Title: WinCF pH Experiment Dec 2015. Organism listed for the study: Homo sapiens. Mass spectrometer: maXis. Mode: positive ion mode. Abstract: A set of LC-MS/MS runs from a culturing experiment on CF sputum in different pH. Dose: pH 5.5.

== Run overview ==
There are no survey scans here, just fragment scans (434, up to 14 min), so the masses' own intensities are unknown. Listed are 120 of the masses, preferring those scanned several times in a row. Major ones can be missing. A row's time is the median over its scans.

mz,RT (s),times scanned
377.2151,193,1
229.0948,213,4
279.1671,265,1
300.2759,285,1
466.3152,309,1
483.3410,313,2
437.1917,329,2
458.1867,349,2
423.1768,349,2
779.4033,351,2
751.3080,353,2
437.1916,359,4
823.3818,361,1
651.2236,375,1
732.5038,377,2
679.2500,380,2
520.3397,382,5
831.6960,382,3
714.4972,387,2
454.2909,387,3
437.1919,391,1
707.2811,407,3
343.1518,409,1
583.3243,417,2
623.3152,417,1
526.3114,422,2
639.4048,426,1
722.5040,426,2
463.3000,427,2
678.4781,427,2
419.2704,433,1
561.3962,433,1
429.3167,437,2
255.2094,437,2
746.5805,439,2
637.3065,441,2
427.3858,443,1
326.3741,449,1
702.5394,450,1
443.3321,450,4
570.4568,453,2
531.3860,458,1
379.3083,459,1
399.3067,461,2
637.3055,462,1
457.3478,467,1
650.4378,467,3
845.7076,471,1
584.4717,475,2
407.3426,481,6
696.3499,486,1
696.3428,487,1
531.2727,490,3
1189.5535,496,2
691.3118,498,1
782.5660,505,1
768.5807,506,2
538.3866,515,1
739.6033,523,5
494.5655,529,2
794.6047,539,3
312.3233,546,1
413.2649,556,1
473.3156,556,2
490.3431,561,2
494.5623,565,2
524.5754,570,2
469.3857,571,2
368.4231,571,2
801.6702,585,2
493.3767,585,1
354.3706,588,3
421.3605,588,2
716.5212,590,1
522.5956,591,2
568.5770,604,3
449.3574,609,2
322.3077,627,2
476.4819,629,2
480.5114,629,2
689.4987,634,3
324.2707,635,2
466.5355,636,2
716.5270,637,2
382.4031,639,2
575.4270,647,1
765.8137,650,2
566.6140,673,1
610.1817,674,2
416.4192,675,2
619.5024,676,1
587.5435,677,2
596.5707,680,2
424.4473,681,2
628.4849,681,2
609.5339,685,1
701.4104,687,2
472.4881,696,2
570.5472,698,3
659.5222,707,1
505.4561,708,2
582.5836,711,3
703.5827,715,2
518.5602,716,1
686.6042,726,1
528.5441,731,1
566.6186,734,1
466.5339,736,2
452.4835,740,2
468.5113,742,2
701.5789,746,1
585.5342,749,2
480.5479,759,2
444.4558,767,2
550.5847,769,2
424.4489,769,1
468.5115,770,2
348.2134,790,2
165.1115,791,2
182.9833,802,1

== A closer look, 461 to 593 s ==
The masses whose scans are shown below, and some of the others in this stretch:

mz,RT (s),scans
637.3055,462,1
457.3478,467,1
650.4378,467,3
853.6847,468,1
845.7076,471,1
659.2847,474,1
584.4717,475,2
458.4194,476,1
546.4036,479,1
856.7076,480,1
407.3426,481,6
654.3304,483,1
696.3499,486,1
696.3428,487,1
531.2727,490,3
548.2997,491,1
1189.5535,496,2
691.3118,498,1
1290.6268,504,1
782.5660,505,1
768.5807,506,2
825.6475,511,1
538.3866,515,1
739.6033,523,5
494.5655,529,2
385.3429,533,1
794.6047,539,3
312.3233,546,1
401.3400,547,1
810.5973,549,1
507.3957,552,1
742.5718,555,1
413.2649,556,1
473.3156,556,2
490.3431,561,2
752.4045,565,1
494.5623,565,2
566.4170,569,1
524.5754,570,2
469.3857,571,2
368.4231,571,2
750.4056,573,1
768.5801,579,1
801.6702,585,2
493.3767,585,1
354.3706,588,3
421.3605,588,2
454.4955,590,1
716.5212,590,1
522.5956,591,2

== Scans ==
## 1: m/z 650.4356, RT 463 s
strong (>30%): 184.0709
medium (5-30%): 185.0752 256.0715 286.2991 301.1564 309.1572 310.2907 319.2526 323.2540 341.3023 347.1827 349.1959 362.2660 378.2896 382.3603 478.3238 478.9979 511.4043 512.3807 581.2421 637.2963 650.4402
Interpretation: Ion formula probably C33H65NO9P+.

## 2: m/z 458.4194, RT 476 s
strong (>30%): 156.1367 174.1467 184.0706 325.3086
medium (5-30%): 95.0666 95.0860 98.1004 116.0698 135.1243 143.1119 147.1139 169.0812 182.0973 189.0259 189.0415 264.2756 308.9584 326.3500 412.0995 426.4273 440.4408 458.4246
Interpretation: Low-mass fragments fit 116.0698 C5H10NO2+, 95.0860 C7H11+. No confident formula. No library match.

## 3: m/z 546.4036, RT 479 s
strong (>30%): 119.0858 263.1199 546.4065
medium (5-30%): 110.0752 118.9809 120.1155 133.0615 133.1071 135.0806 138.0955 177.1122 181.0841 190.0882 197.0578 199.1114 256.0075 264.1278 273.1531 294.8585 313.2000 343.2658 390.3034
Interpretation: Low-mass fragments fit 135.0806 C9H11O+, 119.0858 C9H11+. No confident formula. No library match.

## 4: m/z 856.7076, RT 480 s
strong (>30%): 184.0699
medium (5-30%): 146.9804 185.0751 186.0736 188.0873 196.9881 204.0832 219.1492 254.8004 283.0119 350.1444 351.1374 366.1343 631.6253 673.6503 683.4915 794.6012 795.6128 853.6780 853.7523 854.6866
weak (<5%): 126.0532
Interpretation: Ion formula probably C50H99NO7P+.

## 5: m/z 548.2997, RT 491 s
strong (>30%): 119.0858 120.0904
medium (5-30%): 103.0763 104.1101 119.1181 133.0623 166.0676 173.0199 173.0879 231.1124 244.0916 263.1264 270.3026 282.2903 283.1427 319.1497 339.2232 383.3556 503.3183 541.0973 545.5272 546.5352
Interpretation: Low-mass fragments fit 119.1181 C5H15N2O+, 119.0858 C9H11+. No confident formula. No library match.

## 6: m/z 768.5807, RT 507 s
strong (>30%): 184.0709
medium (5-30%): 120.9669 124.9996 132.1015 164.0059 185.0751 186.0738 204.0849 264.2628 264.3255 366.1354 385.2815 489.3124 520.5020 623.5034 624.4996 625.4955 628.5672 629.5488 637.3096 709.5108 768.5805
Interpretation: Ion formula probably C44H83NO7P+.

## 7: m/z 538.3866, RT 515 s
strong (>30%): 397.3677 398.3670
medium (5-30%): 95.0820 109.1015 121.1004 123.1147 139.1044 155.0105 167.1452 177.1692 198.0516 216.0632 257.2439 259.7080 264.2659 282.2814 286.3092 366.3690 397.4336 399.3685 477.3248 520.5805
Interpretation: Level 3: LPE 22:0 | C27H56NO7P | [M+H]+.
Annotated peaks:
397.3677: C25H49O3+
366.3690: C24H48NO+
286.3092: C18H40NO+
264.2659: C18H34N+
198.0516: C5H13NO5P+
155.0105: C3H8O5P+
121.1004: C9H13+
109.1015: C8H13+

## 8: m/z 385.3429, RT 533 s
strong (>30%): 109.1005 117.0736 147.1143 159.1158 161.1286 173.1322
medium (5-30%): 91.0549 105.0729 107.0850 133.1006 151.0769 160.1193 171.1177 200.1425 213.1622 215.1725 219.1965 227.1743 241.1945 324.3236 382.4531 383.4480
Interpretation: Ion formula probably C27H45O+. Some main peaks are unassigned, so the spectrum may be mixed.

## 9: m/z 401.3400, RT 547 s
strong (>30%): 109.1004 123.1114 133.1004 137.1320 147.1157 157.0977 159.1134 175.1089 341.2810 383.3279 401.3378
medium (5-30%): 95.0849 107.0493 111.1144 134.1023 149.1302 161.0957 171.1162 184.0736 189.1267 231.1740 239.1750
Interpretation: Low-mass fragments fit 171.1162 C13H15+, 147.1157 C11H15+, 137.1320 C10H17+, 133.1004 C10H13+, 109.1004 C8H13+, 107.0493 C7H7O+, 95.0849 C7H11+. No confident formula. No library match.

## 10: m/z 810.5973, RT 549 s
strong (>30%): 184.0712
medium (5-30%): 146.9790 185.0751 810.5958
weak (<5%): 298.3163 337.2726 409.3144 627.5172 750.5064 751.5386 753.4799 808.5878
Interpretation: Composition C46H85NO8P+; not identified further. Confidence 1.00. Class: Glycerophospholipids.
Annotated peaks:
810.5958: C46H85NO8P+ precursor
337.2726: C21H37O3+

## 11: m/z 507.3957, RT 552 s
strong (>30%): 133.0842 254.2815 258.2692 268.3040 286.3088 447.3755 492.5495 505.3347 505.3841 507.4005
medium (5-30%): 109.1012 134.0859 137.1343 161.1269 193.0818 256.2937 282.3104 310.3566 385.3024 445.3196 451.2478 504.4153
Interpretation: Precursor loses C2H4O2 to 447.3755. Low-mass fragments fit 109.1012 C8H13+. No confident formula. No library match.

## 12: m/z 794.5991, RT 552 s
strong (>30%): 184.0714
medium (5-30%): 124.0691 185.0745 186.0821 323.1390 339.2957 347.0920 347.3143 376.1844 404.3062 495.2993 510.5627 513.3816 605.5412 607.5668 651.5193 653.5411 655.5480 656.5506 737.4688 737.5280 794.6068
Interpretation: Level 3: PC O-38:5 | C46H84NO7P | [M+H]+.
Annotated peaks:
794.6068: C46H85NO7P+ precursor
376.1844: C17H31NO6P+
347.3143: C20H43O4+
323.1390: C17H24O4P+

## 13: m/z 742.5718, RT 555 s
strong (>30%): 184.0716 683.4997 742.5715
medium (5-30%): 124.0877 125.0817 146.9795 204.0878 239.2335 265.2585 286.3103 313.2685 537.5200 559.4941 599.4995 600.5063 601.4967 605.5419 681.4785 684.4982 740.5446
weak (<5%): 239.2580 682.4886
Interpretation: Likely the lipid PC O-34:3 (C42H80NO7P, [M+H]+). Confidence 0.74.
Annotated peaks:
742.5715: C42H81NO7P+ precursor
684.4982: C38H71NO7P+ (C4H10 lost)
683.4997: C39H72O7P+ (C3H9N lost)
601.4967: C35H70O5P+
600.5063: C35H71NO4P+
599.4995: C39H67O4+
537.5200: C35H69O3+
286.3103: C18H40NO+

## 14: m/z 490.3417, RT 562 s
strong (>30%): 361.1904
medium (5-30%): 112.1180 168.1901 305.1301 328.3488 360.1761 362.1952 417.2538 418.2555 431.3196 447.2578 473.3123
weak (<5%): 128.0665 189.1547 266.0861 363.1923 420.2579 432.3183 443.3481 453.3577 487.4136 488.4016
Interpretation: Ion formula probably C29H49NO3P+. Another ion of the same compound would help confirm this. Confidence 0.84.
Annotated peaks:
417.2538: C25H38O3P+ (C4H11N lost)
361.1904: C21H30O3P+
305.1301: C17H22O3P+

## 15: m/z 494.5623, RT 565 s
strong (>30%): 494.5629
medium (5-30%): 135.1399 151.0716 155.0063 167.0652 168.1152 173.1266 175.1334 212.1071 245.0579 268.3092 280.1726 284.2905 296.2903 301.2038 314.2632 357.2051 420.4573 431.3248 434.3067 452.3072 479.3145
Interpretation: Ion formula probably C34H72N+.

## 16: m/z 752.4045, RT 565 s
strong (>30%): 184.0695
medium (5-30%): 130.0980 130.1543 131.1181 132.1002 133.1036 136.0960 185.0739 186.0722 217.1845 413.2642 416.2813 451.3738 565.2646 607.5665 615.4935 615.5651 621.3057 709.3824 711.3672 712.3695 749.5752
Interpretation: Low-mass fragments fit 136.0960 C5H14NO3+, 131.1181 C6H15N2O+. No confident formula. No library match.

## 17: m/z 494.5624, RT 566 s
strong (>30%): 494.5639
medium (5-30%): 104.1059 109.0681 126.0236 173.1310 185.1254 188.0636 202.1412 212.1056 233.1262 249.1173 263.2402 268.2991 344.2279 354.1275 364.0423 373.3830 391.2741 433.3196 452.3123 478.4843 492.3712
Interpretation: Ion formula probably C34H72N+. This scan alone may not settle the call.

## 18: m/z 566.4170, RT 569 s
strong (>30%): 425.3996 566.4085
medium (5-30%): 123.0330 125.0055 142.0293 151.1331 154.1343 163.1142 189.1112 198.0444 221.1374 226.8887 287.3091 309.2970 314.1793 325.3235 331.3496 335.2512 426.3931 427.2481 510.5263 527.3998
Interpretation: Lipid: LPE 24:0 (C29H60NO7P, [M+H]+).
Annotated peaks:
426.3931: C26H52NO3+
425.3996: C27H53O3+
189.1112: C9H17O4+

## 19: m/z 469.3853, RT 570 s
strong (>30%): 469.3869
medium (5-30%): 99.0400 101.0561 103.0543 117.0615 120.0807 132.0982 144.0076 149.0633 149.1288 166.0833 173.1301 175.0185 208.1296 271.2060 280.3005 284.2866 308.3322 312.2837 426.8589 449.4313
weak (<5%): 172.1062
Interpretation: Low-mass fragments fit 120.0807 C8H10N+, 103.0543 C8H7+. No confident formula. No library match.

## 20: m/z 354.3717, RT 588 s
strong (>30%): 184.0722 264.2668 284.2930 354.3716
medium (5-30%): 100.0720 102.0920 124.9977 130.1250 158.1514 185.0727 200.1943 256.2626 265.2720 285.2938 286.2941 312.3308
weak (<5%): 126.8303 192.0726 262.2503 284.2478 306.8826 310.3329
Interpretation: Low-mass fragments fit 102.0920 C5H12NO+. No confident formula. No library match.

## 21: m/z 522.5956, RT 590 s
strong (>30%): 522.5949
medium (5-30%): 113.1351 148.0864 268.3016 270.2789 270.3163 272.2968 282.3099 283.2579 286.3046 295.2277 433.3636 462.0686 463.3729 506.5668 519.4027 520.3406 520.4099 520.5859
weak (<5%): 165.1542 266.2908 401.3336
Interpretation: Ion formula probably C36H76N+. This scan alone may not settle the call.

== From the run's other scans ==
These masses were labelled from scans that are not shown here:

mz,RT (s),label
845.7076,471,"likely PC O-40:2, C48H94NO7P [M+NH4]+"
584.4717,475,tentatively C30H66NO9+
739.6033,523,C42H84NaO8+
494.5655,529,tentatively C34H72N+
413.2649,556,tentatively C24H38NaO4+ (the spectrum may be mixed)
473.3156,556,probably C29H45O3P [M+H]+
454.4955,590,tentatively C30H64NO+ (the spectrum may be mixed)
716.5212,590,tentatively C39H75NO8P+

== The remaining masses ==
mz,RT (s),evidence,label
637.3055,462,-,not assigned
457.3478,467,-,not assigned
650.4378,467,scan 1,tentatively C33H65NO9P+
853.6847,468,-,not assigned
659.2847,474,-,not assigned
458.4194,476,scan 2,not assigned
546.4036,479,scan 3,not assigned
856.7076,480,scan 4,tentatively C50H99NO7P+
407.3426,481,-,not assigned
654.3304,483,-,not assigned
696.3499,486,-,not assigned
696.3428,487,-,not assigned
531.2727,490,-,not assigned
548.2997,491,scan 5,not assigned
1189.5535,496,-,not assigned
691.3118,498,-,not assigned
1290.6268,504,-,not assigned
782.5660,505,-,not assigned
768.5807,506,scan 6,tentatively C44H83NO7P+
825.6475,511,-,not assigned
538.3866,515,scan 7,"LPE 22:0, C27H56NO7P [M+H]+"
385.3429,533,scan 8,tentatively C27H45O+ (the spectrum may be mixed)
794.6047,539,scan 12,"PC O-38:5, C46H84NO7P [M+H]+"
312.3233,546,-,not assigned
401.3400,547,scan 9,not assigned
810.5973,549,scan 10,C46H85NO8P+
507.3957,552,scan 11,not assigned
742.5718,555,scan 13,"likely PC O-34:3, C42H80NO7P [M+H]+"
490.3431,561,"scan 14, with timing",probably [M+NH4]+ of the molecule that gives 473.3156 (C29H45O3P)
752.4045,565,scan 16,not assigned
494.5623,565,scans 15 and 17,tentatively C34H72N+
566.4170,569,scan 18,"LPE 24:0, C29H60NO7P [M+H]+"
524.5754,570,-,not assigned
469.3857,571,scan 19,not assigned
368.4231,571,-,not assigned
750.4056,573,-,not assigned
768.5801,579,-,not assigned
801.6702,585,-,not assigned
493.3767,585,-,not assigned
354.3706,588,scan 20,not assigned
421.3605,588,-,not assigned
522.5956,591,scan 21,tentatively C36H76N+

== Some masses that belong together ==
- At 556 s, 2 masses probably come from one molecule, C29H45O3P: 473.3156 [M+H]+ and 490.3431 [M+NH4]+.